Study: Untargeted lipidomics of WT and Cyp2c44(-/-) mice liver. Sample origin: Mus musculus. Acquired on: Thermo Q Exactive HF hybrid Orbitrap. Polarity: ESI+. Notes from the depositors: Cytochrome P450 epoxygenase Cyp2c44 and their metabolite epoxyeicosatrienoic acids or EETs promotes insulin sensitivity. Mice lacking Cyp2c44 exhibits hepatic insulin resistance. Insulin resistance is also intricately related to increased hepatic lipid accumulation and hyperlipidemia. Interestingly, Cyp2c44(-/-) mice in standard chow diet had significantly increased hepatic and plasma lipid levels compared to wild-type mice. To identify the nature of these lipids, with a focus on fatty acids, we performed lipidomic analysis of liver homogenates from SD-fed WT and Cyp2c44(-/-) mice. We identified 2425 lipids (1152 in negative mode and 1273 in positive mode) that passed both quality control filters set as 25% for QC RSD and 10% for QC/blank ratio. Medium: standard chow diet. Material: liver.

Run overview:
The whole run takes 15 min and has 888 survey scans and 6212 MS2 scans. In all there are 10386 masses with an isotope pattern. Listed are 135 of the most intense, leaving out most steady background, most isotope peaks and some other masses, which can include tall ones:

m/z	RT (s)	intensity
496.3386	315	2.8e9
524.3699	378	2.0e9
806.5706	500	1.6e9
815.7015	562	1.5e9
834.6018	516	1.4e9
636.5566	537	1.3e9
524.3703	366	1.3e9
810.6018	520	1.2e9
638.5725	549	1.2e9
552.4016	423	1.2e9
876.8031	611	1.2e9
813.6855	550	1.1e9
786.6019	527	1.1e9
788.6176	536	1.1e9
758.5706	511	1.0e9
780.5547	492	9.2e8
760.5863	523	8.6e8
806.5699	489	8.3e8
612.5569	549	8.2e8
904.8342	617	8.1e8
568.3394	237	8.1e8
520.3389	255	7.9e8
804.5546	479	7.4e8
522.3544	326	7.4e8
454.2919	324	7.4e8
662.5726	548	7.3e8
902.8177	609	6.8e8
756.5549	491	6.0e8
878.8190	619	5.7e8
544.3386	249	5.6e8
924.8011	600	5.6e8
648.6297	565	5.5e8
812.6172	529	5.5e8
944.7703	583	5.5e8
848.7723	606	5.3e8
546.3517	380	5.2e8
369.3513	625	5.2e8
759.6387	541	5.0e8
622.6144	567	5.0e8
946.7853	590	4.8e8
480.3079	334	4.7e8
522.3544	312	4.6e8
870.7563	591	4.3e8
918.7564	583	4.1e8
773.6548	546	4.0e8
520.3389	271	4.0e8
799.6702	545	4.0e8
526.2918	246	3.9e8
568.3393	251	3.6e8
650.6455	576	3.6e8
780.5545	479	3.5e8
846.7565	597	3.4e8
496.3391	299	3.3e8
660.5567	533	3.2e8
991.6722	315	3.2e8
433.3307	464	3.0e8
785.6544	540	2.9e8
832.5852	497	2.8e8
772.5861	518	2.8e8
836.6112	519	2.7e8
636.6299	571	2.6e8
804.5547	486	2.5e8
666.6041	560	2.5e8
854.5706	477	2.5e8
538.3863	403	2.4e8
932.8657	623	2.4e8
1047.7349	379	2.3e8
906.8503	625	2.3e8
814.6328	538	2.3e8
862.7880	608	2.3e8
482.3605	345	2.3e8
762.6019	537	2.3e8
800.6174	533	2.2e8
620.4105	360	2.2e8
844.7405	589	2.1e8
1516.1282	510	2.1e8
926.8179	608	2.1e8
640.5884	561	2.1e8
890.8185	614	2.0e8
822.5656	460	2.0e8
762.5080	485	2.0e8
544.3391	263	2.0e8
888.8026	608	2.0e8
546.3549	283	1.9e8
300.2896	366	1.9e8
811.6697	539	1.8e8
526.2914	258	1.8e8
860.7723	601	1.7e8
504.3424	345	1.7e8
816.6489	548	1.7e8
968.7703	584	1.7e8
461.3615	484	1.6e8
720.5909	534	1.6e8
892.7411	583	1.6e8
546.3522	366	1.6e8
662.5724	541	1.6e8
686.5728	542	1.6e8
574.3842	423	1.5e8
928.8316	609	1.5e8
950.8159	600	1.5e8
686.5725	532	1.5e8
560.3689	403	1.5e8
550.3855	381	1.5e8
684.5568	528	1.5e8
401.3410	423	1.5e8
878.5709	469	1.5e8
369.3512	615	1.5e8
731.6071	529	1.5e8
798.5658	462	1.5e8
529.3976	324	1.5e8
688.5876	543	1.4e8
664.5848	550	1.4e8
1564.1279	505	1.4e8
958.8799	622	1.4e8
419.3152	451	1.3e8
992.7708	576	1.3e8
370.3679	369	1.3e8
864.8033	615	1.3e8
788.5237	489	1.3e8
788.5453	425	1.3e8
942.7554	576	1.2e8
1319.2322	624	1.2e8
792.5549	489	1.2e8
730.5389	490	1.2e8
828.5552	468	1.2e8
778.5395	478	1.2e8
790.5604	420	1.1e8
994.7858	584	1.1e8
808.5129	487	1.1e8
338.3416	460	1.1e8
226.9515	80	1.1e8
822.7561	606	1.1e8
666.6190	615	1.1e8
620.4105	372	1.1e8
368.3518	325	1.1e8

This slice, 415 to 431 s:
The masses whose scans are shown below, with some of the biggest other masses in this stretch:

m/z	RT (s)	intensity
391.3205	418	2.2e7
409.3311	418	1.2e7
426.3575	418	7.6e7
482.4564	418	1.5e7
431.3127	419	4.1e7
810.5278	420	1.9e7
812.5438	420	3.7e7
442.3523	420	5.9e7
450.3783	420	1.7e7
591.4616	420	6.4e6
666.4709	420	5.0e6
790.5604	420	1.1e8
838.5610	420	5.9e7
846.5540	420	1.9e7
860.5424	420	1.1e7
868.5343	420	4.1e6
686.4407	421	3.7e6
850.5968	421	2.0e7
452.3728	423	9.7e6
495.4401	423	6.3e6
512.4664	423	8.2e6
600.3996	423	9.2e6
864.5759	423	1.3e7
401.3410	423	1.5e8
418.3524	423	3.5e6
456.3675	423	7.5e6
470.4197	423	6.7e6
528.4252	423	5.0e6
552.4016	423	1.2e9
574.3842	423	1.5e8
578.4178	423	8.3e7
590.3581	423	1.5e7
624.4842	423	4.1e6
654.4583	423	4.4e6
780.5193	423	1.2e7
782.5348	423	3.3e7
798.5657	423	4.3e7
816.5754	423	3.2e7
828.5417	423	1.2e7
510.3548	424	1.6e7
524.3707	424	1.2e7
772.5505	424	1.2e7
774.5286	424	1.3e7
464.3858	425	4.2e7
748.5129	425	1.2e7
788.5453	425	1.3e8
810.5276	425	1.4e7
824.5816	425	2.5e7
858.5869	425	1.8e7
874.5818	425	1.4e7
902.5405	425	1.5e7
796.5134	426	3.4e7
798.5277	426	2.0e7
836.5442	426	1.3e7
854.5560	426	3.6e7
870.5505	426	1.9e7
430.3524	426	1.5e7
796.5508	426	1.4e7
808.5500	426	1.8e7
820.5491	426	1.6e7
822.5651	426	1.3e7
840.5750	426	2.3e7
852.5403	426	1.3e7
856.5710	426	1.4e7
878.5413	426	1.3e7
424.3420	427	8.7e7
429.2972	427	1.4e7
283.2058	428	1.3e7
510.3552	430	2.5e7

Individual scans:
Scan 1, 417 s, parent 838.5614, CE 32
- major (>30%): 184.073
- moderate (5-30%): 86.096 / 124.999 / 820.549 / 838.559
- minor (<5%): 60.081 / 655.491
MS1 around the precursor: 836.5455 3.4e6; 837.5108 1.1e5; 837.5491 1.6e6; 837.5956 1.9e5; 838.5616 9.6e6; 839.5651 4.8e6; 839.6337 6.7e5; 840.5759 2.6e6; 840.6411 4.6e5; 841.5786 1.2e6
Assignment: Tentatively the lipid PC 38:6;O2 (C46H80NO10P, [M+H]+). This ion alone may not settle the call.
Peak assignments:
- 838.559: C46H81NO10P+ precursor
- 820.549: C46H79NO9P+ loss of H2O
- 184.073: C5H15NO4P+
- 124.999: C2H6O4P+
- 86.096: C5H12N+
- 60.081: C3H10N+

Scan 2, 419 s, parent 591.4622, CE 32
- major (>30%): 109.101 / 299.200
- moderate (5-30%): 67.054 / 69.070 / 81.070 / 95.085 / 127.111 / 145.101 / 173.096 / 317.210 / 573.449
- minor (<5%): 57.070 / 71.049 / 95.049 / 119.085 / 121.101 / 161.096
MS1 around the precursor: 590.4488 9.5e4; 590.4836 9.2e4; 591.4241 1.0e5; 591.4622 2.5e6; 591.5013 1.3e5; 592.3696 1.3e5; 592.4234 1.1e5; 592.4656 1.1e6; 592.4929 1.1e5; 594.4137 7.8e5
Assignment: Ion formula C36H63O6+; adduct and structure open.
Peak assignments:
- 573.449: C36H61O5+ loss of H2O
- 317.210: C20H29O3+
- 299.200: C20H27O2+
- 173.096: C12H13O+
- 145.101: C11H13+
- 127.111: C8H15O+
- 119.085: C9H11+
- 109.101: C8H13+
- 95.085: C7H11+
- 95.049: C6H7O+
- 81.070: C6H9+
- 69.070: C5H9+
- 67.054: C5H7+

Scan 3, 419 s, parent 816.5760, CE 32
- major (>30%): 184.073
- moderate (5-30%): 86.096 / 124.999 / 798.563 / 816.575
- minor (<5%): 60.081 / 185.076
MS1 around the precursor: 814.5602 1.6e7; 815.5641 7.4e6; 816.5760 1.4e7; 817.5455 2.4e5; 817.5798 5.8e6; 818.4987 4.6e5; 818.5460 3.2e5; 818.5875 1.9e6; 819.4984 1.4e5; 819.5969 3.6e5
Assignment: Tentative composition C44H83NO10P+. Class: Glycerophospholipids.
Peak assignments:
- 816.575: C44H83NO10P+ precursor
- 798.563: C44H81NO9P+ loss of H2O
- 184.073: C5H15NO4P+
- 124.999: C2H6O4P+
- 86.096: C5H12N+
- 60.081: C3H10N+

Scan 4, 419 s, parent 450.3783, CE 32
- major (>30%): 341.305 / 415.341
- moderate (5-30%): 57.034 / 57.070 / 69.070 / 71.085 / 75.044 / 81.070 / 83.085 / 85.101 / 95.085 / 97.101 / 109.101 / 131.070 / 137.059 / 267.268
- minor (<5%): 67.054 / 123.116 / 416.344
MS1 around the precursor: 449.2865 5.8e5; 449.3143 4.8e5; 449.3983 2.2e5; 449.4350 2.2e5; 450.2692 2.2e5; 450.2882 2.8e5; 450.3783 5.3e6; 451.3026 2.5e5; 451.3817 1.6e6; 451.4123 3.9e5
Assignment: Tentatively 3-(2,3-Dihydroxypropoxy)-2-hydroxypropyl stearate, CCCCCCCCCCCCCCCCCC(=O)OCC(O)COCC(O)CO or a related isomer (C24H48O6, [M+NH4]+).
Peak assignments:
- 415.341: C24H47O5+ loss of H2O + NH3
- 341.305: C21H41O3+
- 137.059: C8H9O2+
- 131.070: C6H11O3+
- 109.101: C8H13+
- 97.101: C7H13+
- 95.085: C7H11+
- 85.101: C6H13+
- 83.085: C6H11+
- 81.070: C6H9+
- 75.044: C3H7O2+
- 71.085: C5H11+
- 69.070: C5H9+
- 67.054: C5H7+
- 57.070: C4H9+
- 57.034: C3H5O+

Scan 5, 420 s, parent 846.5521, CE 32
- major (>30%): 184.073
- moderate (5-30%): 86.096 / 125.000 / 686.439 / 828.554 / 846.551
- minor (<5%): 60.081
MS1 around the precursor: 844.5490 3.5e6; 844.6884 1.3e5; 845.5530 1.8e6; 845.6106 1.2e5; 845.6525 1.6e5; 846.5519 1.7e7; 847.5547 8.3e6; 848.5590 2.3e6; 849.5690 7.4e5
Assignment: Tentatively the lipid PC 36:4;O4 (C44H80NO12P, [M+H]+).
Peak assignments:
- 846.551: C44H81NO12P+ precursor
- 686.439: C36H65NO9P+ loss of C8H16O3
- 184.073: C5H15NO4P+
- 125.000: C2H6O4P+
- 86.096: C5H12N+

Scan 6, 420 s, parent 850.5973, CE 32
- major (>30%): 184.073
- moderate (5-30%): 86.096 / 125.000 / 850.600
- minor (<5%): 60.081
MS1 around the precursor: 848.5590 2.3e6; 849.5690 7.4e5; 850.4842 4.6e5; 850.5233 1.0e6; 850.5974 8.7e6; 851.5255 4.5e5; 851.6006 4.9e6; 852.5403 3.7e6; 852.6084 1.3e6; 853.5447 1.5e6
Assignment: Likely formula C48H84NO9P ([M+H]+, ion C48H85NO9P+).
Peak assignments:
- 850.600: C48H85NO9P+ precursor
- 184.073: C5H15NO4P+
- 125.000: C2H6O4P+
- 86.096: C5H12N+
- 60.081: C3H10N+

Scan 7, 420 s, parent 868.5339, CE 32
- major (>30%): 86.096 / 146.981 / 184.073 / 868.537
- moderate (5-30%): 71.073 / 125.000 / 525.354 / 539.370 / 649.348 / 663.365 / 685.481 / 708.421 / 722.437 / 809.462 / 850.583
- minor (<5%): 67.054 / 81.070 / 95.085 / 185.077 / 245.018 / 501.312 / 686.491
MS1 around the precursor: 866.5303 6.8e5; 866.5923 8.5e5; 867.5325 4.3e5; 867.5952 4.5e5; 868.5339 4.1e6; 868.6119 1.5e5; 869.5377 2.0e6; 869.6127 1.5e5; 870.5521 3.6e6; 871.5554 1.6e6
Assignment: Comes out with scan 5, and the two masses fit one molecule, C44H80NO12P, as [M+H]+ there and [M+Na]+ here. From this scan alone: Losses from the precursor: C3H9N to 809.462. Fragments with one fitting formula: 86.096 C5H12N+. Formula: undetermined. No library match.

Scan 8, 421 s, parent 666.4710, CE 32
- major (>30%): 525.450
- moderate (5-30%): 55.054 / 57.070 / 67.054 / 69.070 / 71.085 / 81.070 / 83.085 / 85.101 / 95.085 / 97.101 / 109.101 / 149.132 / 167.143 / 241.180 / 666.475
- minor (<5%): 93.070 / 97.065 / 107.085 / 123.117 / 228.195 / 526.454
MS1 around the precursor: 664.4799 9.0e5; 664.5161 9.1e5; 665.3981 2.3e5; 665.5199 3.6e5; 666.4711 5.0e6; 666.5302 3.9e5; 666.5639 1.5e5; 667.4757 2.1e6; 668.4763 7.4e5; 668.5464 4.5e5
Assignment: Ion formula C34H69NO9P+; adduct and structure open. Class: Glycerophospholipids.
Peak assignments:
- 666.475: C34H69NO9P+ precursor
- 525.450: C32H61O5+ loss of C2H8NO4P
- 241.180: C14H25O3+
- 167.143: C11H19O+
- 149.132: C11H17+
- 109.101: C8H13+
- 107.085: C8H11+
- 97.101: C7H13+
- 95.085: C7H11+
- 93.070: C7H9+
- 85.101: C6H13+
- 83.085: C6H11+
- 81.070: C6H9+
- 71.085: C5H11+
- 69.070: C5H9+
- 67.054: C5H7+
- 57.070: C4H9+
- 55.054: C4H7+

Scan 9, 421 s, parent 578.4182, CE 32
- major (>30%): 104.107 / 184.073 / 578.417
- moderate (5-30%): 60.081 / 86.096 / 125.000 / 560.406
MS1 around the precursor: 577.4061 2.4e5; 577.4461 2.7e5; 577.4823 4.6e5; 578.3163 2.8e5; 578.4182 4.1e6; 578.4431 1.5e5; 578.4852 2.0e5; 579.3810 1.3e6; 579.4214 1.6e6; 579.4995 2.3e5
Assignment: Lipid: LPC 22:1 (C30H60NO7P, [M+H]+).
Peak assignments:
- 578.417: C30H61NO7P+ precursor
- 560.406: C30H59NO6P+ loss of H2O
- 184.073: C5H15NO4P+
- 125.000: C2H6O4P+
- 104.107: C5H14NO+
- 86.096: C5H12N+
- 60.081: C3H10N+

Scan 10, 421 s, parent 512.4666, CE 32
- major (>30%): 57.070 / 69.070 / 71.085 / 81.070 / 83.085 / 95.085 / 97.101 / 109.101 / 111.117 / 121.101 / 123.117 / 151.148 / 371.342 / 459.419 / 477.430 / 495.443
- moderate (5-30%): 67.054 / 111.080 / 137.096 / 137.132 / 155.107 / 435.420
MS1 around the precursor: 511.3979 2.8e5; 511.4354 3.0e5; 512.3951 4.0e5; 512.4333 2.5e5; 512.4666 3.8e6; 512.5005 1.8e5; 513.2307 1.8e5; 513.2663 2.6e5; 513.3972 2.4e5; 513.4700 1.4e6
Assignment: Likely formula C31H58O4 ([M+NH4]+, ion C31H62NO4+).
Peak assignments:
- 495.443: C31H59O4+ loss of NH3
- 477.430: C31H57O3+ loss of H2O + NH3
- 459.419: C31H55O2+ loss of 2 H2O + NH3
- 435.420: C29H55O2+ loss of C2H7NO2
- 155.107: C9H15O2+
- 151.148: C11H19+
- 137.132: C10H17+
- 137.096: C9H13O+
- 111.117: C8H15+
- 111.080: C7H11O+
- 109.101: C8H13+
- 97.101: C7H13+
- 95.085: C7H11+
- 83.085: C6H11+
- 81.070: C6H9+
- 71.085: C5H11+
- 69.070: C5H9+
- 67.054: C5H7+
- 57.070: C4H9+

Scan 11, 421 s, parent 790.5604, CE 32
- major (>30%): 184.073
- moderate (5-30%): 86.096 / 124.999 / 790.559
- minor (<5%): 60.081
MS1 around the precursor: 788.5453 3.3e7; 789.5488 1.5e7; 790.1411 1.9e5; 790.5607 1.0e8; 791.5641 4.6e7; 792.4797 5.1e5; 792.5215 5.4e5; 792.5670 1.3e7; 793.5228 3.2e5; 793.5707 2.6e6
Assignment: Tentatively the lipid PC 34:2;O2 (C42H80NO10P, [M+H]+).
Peak assignments:
- 790.559: C42H81NO10P+ precursor
- 184.073: C5H15NO4P+
- 124.999: C2H6O4P+
- 86.096: C5H12N+
- 60.081: C3H10N+

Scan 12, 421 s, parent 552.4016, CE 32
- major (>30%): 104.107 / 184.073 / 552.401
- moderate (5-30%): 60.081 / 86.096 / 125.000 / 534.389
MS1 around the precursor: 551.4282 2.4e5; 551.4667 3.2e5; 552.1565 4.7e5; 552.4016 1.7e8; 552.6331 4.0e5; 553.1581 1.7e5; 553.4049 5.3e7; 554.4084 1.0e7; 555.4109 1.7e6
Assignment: lysophosphatidylcholine; LPC 20:0; C28H58NO7P; [M+H]+.
Peak assignments:
- 552.401: C28H59NO7P+ precursor
- 534.389: C28H57NO6P+ loss of H2O
- 184.073: C5H15NO4P+
- 125.000: C2H6O4P+
- 104.107: C5H14NO+
- 86.096: C5H12N+
- 60.081: C3H10N+

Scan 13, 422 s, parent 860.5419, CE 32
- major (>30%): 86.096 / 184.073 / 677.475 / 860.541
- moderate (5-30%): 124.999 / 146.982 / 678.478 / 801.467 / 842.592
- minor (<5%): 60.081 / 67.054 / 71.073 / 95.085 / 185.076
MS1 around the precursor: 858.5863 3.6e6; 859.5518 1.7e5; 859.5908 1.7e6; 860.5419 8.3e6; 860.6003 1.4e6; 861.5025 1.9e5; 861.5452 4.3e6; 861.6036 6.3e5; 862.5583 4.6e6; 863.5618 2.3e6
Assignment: Elutes with scan 1, and together they fit one molecule, C46H80NO10P, as [M+H]+ there and [M+Na]+ here. So this ion is probably C46H80NNaO10P+.
Peak assignments:
- 860.541: C46H80NNaO10P+ precursor
- 801.467: C43H71NaO10P+ loss of C3H9N
- 146.982: C2H5NaO4P+
- 86.096: C5H12N+
- 60.081: C3H10N+

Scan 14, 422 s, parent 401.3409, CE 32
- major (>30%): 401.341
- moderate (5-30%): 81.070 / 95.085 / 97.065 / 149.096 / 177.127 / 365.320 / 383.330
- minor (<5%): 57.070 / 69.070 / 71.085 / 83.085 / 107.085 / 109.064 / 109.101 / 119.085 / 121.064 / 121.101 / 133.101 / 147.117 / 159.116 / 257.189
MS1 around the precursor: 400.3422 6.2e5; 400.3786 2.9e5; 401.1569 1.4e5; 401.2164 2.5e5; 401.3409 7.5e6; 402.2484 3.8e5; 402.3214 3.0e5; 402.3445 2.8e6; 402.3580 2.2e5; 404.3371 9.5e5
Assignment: Tentatively 7-alpha-hydroxy-4-cholesten-3-one, CC(C)CCCC(C)C1CCC2C3C(O)CC4=CC(=O)CCC4(C)C3CCC12C (C27H44O2, [M+H]+).
Candidates for C27H44O2 [M+H]+, with the chance of each:
- 7-alpha-hydroxy-4-cholesten-3-one, CC(C)CCCC(C)C1CCC2C3C(O)CC4=CC(=O)CCC4(C)C3CCC12C 0.53
- CC(C)CCCC(C)C1CC(O)C2C3CC=C4CC(=O)CCC4(C)C3CCC12C 0.08
- CC(C)CCCC(C)C1CCC2C3CC(O)C4=CC(=O)CCC4(C)C3CCC12C 0.06
- CC(C)CCCC(C)C1CCC2C3CCC4=CC(=O)CCC4(C)C3C(O)CC12C 0.05
- CC(C)CCCC(C)C1CCC2C3CCC4=CC(=O)CC(O)C4(C)C3CCC12C 0.04
- something else 0.24
Peak assignments:
- 401.341: C27H45O2+ precursor
- 383.330: C27H43O+ loss of H2O
- 365.320: C27H41+ loss of 2 H2O
- 257.189: C18H25O+ loss of C9H20O
- 177.127: C12H17O+
- 159.116: C12H15+
- 149.096: C10H13O+
- 147.117: C11H15+
- 133.101: C10H13+
- 121.064: C8H9O+
- 119.085: C9H11+
- 109.101: C8H13+
- 109.064: C7H9O+
- 107.085: C8H11+
- 97.065: C6H9O+
- 95.085: C7H11+
- 83.085: C6H11+
- 81.070: C6H9+
- 71.085: C5H11+
- 69.070: C5H9+
- 57.070: C4H9+

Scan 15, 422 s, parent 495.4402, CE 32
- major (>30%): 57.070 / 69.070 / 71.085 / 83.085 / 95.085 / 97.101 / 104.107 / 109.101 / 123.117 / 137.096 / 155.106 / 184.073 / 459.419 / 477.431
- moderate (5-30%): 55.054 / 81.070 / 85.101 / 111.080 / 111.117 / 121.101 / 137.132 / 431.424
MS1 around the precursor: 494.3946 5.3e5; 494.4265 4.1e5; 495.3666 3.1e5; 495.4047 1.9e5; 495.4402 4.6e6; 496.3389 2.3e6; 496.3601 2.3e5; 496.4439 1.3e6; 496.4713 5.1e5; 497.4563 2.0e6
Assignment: Appears at about the same time as scan 10, and together they fit one molecule, C31H58O4, as [M+NH4]+ there and [M+H]+ here. Going by this scan only: Losses from the precursor: H2O to 477.431, 2 H2O to 459.419, CH2O2 + H2O to 431.424. Fragments with one fitting formula: 137.132 C10H17+, 111.117 C8H15+, 109.101 C8H13+, 104.107 C5H14NO+, 97.101 C7H13+, 95.085 C7H11+, 85.101 C6H13+, 83.085 C6H11+, 81.070 C6H9+, 71.085 C5H11+, 69.070 C5H9+, 57.070 C4H9+, 55.054 C4H7+. Formula: undetermined. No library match.

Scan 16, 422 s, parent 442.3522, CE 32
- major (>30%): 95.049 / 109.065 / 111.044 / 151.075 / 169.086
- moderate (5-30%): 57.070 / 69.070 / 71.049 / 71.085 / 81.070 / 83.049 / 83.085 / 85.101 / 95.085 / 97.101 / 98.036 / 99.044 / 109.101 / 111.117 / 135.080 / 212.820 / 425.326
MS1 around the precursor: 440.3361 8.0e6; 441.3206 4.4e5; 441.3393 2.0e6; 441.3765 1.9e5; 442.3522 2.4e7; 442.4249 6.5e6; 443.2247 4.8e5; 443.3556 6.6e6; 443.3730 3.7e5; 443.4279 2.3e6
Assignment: Ion formula C25H48NO5+; adduct and structure open.
Peak assignments:
- 425.326: C25H45O5+ loss of NH3
- 169.086: C9H13O3+
- 151.075: C9H11O2+
- 135.080: C9H11O+
- 111.117: C8H15+
- 111.044: C6H7O2+
- 109.101: C8H13+
- 109.065: C7H9O+
- 99.044: C5H7O2+
- 97.101: C7H13+
- 95.085: C7H11+
- 95.049: C6H7O+
- 85.101: C6H13+
- 83.085: C6H11+
- 83.049: C5H7O+
- 81.070: C6H9+
- 71.085: C5H11+
- 71.049: C4H7O+
- 69.070: C5H9+
- 57.070: C4H9+

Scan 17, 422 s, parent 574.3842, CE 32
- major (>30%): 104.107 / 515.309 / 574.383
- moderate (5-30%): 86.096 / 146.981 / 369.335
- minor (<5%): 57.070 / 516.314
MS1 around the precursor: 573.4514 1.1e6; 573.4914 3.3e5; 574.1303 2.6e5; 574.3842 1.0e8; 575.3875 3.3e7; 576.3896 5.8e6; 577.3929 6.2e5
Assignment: Appears at about the same time as scan 12, and together they fit one molecule, C28H58NO7P, as [M+H]+ there and [M+Na]+ here. So this ion is probably C28H58NNaO7P+.
Peak assignments:
- 574.383: C28H58NNaO7P+ precursor
- 515.309: C25H49NaO7P+ loss of C3H9N
- 369.335: C23H45O3+
- 146.981: C2H5NaO4P+
- 104.107: C5H14NO+
- 86.096: C5H12N+

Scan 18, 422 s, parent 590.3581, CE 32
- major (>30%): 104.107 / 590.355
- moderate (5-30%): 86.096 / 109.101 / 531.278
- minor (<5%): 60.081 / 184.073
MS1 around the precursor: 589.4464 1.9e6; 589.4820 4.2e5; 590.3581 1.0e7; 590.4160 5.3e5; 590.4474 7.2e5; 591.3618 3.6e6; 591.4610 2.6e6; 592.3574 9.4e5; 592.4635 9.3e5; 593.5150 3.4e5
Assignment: Comes out with scan 12, and together they fit one molecule, C28H58NO7P, as [M+H]+ there and [M+K]+ here. Probably PC O-20:0, C28H58NO7P, as [M+K]+. This ion alone may not settle the call.
Peak assignments:
- 590.355: C28H58KNO7P+ precursor
- 109.101: C8H13+
- 104.107: C5H14NO+
- 86.096: C5H12N+

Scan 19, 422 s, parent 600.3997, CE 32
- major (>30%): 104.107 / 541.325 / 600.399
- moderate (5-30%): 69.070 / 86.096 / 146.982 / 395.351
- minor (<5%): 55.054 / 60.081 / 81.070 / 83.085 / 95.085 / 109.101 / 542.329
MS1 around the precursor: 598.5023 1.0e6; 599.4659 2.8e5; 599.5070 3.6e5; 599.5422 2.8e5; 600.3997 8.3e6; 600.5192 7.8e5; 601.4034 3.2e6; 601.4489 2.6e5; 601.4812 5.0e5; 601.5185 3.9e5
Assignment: Comes out with scan 9, and the two masses fit one molecule, C30H60NO7P, as [M+H]+ there and [M+Na]+ here. Lipid LPC 22:1 (C30H60NO7P, [M+Na]+); chains and positions are not fixed.
Peak assignments:
- 600.399: C30H60NNaO7P+ precursor
- 541.325: C27H51NaO7P+ loss of C3H9N
- 146.982: C2H5NaO4P+
- 109.101: C8H13+
- 104.107: C5H14NO+
- 95.085: C7H11+
- 86.096: C5H12N+
- 83.085: C6H11+
- 69.070: C5H9+

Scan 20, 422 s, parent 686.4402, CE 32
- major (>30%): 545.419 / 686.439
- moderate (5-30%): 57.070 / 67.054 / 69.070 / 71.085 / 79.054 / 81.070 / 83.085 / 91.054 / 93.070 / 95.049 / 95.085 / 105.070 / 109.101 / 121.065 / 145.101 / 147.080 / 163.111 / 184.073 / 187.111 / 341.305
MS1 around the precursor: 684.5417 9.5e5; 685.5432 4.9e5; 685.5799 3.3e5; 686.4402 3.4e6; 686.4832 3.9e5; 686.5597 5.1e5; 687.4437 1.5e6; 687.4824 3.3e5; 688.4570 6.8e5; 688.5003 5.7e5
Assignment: Losses from the precursor: C2H8NO4P to 545.419. Fragments with one fitting formula: 145.101 C11H13+, 109.101 C8H13+, 105.070 C8H9+, 95.085 C7H11+, 93.070 C7H9+, 91.054 C7H7+, 83.085 C6H11+, 81.070 C6H9+, 79.054 C6H7+, 71.085 C5H11+, 69.070 C5H9+, 67.054 C5H7+, 57.070 C4H9+. Tentative formulas, best first: C36H65NO9P+, score 0.39. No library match.

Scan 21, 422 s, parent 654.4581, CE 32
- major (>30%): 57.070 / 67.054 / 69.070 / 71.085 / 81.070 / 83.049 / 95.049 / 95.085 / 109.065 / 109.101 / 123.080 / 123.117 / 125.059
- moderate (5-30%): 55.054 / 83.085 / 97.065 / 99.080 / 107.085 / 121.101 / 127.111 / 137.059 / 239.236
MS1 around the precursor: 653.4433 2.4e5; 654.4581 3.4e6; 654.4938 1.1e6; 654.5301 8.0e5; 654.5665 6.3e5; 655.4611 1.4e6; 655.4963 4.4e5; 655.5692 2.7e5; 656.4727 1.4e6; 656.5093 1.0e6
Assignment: Tentative composition C36H64NO9+.
Peak assignments:
- 239.236: C16H31O+
- 137.059: C8H9O2+
- 127.111: C8H15O+
- 125.059: C7H9O2+
- 109.101: C8H13+
- 109.065: C7H9O+
- 107.085: C8H11+
- 99.080: C6H11O+
- 97.065: C6H9O+
- 95.085: C7H11+
- 95.049: C6H7O+
- 83.085: C6H11+
- 83.049: C5H7O+
- 81.070: C6H9+
- 71.085: C5H11+
- 69.070: C5H9+
- 67.054: C5H7+
- 57.070: C4H9+
- 55.054: C4H7+

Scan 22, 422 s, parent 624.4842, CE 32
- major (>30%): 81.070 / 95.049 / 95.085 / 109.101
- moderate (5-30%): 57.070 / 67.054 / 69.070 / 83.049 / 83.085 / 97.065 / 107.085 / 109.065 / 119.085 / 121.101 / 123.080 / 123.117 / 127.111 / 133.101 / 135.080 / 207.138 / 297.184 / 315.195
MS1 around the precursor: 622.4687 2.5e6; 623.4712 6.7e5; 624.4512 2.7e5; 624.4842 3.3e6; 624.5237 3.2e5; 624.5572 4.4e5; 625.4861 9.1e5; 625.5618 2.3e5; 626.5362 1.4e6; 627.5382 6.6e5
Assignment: Likely formula C36H62O7 ([M+NH4]+, ion C36H66NO7+).
Peak assignments:
- 315.195: C20H27O3+
- 297.184: C20H25O2+
- 207.138: C13H19O2+
- 135.080: C9H11O+
- 133.101: C10H13+
- 127.111: C8H15O+
- 119.085: C9H11+
- 109.101: C8H13+
- 109.065: C7H9O+
- 107.085: C8H11+
- 97.065: C6H9O+
- 95.085: C7H11+
- 95.049: C6H7O+
- 83.085: C6H11+
- 83.049: C5H7O+
- 81.070: C6H9+
- 69.070: C5H9+
- 67.054: C5H7+
- 57.070: C4H9+

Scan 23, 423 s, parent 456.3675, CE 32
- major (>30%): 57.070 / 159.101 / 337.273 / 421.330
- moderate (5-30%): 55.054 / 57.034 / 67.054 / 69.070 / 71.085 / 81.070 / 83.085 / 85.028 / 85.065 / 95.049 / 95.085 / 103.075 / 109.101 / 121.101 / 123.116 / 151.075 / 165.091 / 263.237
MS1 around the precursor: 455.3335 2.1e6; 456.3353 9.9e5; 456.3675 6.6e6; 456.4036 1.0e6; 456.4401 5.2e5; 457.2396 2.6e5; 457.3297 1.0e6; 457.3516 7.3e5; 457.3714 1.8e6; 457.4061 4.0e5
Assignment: Tentative composition C26H50NO5+.
Peak assignments:
- 421.330: C26H45O4+ loss of H2O + NH3
- 337.273: C21H37O3+ loss of C5H13NO2
- 263.237: C18H31O+ loss of C8H19NO4
- 165.091: C10H13O2+
- 159.101: C8H15O3+
- 151.075: C9H11O2+
- 109.101: C8H13+
- 103.075: C5H11O2+
- 95.085: C7H11+
- 95.049: C6H7O+
- 85.065: C5H9O+
- 85.028: C4H5O2+
- 83.085: C6H11+
- 81.070: C6H9+
- 71.085: C5H11+
- 69.070: C5H9+
- 67.054: C5H7+
- 57.070: C4H9+
- 57.034: C3H5O+
- 55.054: C4H7+

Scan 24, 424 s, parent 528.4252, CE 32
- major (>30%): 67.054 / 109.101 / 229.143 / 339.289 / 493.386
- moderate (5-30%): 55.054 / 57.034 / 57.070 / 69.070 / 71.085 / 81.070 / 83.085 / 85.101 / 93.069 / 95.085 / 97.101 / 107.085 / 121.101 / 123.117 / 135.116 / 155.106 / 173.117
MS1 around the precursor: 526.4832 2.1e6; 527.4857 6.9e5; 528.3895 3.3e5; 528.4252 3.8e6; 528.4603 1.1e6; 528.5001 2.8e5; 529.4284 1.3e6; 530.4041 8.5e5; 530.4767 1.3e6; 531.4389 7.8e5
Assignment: Likely formula C30H54O6 ([M+NH4]+, ion C30H58NO6+).
Peak assignments:
- 493.386: C30H53O5+ loss of H2O + NH3
- 339.289: C21H39O3+ loss of C9H19NO3
- 229.143: C12H21O4+
- 173.117: C9H17O3+
- 155.106: C9H15O2+
- 135.116: C10H15+
- 109.101: C8H13+
- 107.085: C8H11+
- 97.101: C7H13+
- 95.085: C7H11+
- 93.069: C7H9+
- 85.101: C6H13+
- 83.085: C6H11+
- 81.070: C6H9+
- 71.085: C5H11+
- 69.070: C5H9+
- 67.054: C5H7+
- 57.070: C4H9+
- 57.034: C3H5O+
- 55.054: C4H7+

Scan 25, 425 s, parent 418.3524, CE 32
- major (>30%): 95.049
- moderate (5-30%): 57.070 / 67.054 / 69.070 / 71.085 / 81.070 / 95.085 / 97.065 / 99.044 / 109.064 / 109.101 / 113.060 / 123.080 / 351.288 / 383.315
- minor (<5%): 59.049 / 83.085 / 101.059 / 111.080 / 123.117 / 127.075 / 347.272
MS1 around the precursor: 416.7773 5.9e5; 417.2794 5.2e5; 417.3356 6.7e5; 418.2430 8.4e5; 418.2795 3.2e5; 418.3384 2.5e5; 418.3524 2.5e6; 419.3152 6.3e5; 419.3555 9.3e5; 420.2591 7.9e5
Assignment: Tentative composition C23H48NO5+.
Peak assignments:
- 383.315: C23H43O4+ loss of H2O + NH3
- 351.288: C22H39O3+
- 127.075: C7H11O2+
- 113.060: C6H9O2+
- 111.080: C7H11O+
- 109.101: C8H13+
- 109.064: C7H9O+
- 101.059: C5H9O2+
- 99.044: C5H7O2+
- 97.065: C6H9O+
- 95.085: C7H11+
- 95.049: C6H7O+
- 83.085: C6H11+
- 81.070: C6H9+
- 71.085: C5H11+
- 69.070: C5H9+
- 67.054: C5H7+
- 59.049: C3H7O+
- 57.070: C4H9+

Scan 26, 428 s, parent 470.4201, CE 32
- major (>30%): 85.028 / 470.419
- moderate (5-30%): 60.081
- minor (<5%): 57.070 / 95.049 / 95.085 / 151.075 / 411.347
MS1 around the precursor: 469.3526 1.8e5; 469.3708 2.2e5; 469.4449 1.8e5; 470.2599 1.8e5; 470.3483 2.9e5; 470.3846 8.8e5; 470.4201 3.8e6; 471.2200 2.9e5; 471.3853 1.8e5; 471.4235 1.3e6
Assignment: [M+H]+ of CAR 21:0, C28H55NO4 (rule-based lipid annotation).
Peak assignments:
- 470.419: C28H56NO4+ precursor
- 411.347: C25H47O4+ loss of C3H9N
- 85.028: C4H5O2+
- 60.081: C3H10N+
- 57.070: C4H9+

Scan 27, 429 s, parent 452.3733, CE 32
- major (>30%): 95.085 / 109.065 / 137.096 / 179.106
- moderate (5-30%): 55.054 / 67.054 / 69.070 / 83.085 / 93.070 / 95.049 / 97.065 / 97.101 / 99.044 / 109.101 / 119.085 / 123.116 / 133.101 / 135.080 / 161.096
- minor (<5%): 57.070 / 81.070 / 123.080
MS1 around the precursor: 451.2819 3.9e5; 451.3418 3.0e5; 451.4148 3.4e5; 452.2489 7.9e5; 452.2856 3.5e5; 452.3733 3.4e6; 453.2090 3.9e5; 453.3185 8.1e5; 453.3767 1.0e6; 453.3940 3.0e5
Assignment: Likely formula C27H46O4 ([M+NH4]+, ion C27H50NO4+).
Peak assignments:
- 179.106: C11H15O2+
- 161.096: C11H13O+
- 137.096: C9H13O+
- 135.080: C9H11O+
- 133.101: C10H13+
- 119.085: C9H11+
- 109.101: C8H13+
- 109.065: C7H9O+
- 99.044: C5H7O2+
- 97.101: C7H13+
- 97.065: C6H9O+
- 95.085: C7H11+
- 95.049: C6H7O+
- 93.070: C7H9+
- 83.085: C6H11+
- 81.070: C6H9+
- 69.070: C5H9+
- 67.054: C5H7+
- 57.070: C4H9+
- 55.054: C4H7+

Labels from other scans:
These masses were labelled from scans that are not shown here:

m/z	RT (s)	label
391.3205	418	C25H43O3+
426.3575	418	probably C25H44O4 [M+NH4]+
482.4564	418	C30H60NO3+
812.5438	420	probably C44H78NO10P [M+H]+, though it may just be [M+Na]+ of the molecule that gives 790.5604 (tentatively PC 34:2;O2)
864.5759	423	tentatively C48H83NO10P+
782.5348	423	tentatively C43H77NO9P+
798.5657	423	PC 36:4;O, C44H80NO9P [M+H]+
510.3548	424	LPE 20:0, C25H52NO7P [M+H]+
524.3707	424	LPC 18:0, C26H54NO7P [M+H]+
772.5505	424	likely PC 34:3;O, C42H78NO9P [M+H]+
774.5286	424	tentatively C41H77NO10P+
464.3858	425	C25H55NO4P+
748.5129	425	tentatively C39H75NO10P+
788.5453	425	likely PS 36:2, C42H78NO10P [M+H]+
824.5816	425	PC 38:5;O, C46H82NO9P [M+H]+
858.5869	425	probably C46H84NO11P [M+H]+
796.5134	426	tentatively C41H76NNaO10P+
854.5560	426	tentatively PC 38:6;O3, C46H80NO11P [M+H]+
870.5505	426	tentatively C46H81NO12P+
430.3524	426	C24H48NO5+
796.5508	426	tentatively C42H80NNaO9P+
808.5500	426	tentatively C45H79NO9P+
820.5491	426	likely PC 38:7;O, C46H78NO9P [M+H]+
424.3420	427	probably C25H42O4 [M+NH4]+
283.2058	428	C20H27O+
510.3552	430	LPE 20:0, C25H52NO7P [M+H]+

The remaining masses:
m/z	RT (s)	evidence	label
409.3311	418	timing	probably [M+H]+ of the molecule that gives 426.3575 (C25H44O4)
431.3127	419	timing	probably [M+Na]+ of the molecule that gives 426.3575 (C25H44O4)
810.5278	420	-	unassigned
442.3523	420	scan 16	C25H48NO5+
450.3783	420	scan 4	tentatively 3-(2,3-Dihydroxypropoxy)-2-hydroxypropyl stearate or an isomer, C24H48O6 [M+NH4]+, usually a lab contaminant
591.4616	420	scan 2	C36H63O6+
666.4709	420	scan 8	C34H69NO9P+
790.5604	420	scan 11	tentatively PC 34:2;O2, C42H80NO10P [M+H]+
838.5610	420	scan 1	tentatively PC 38:6;O2, C46H80NO10P [M+H]+
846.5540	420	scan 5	tentatively PC 36:4;O4, C44H80NO12P [M+H]+
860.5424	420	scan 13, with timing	probably [M+Na]+ of the molecule that gives 838.5610 (tentatively PC 38:6;O2)
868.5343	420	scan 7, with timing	probably [M+Na]+ of the molecule that gives 846.5540 (tentatively PC 36:4;O4)
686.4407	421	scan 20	unassigned
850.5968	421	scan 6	probably C48H84NO9P [M+H]+
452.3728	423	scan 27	probably C27H46O4 [M+NH4]+
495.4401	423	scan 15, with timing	probably [M+H]+ of the molecule that gives 512.4664 (C31H58O4)
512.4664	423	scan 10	probably C31H58O4 [M+NH4]+
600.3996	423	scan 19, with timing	probably [M+Na]+ of the molecule that gives 578.4178 (LPC 22:1)
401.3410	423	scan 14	tentatively 7-alpha-hydroxy-4-cholesten-3-one, C27H44O2 [M+H]+
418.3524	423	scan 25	tentatively C23H48NO5+
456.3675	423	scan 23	tentatively C26H50NO5+
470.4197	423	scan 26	CAR 21:0, C28H55NO4 [M+H]+
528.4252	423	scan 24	probably C30H54O6 [M+NH4]+
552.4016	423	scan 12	LPC 20:0, C28H58NO7P [M+H]+
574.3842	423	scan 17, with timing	probably [M+Na]+ of the molecule that gives 552.4016 (LPC 20:0)
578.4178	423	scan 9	LPC 22:1, C30H60NO7P [M+H]+
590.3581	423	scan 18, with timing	probably [M+K]+ of the molecule that gives 552.4016 (LPC 20:0)
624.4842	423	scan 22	probably C36H62O7 [M+NH4]+
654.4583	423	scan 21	tentatively C36H64NO9+
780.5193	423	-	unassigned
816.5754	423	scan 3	tentatively C44H83NO10P+
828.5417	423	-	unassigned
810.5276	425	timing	probably [M+Na]+ of the molecule that gives 788.5453 (likely PS 36:2)
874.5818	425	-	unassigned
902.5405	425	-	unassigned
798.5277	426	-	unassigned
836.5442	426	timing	probably [M+H-H2O]+ of the molecule that gives 854.5560 (tentatively PC 38:6;O3)
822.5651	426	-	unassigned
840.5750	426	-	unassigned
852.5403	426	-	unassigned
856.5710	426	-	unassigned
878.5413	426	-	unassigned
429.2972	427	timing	probably [M+Na]+ of the molecule that gives 424.3420 (C25H42O4)

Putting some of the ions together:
- At 418 s, 3 masses probably come from one molecule, C25H44O4: 426.3575 [M+NH4]+, 409.3311 [M+H]+ and 431.3127 [M+Na]+.
- At 420 s, 2 masses probably come from one molecule, tentatively PC 38:6;O2 (C46H80NO10P): 838.5610 [M+H]+ and 860.5424 [M+Na]+.
- At 420 s, 2 masses probably come from one molecule, tentatively PC 36:4;O4 (C44H80NO12P): 846.5540 [M+H]+ and 868.5343 [M+Na]+.
- At 423 s, 2 masses probably come from one molecule, C31H58O4: 512.4664 [M+NH4]+ and 495.4401 [M+H]+.
- At 423 s, 3 masses probably come from one molecule, LPC 20:0 (C28H58NO7P): 552.4016 [M+H]+, 574.3842 [M+Na]+ and 590.3581 [M+K]+.
- At 423 s, 2 masses probably come from one molecule, LPC 22:1 (C30H60NO7P): 578.4178 [M+H]+ and 600.3996 [M+Na]+.
- At 425 s, 2 masses probably come from one molecule, likely PS 36:2 (C42H78NO10P): 788.5453 [M+H]+ and 810.5276 [M+Na]+.
- At 426 s, 2 masses probably come from one molecule, tentatively PC 38:6;O3 (C46H80NO11P): 854.5560 [M+H]+ and 836.5442 [M+H-H2O]+.
- At 427 s, 2 masses probably come from one molecule, C25H42O4: 424.3420 [M+NH4]+ and 429.2972 [M+Na]+.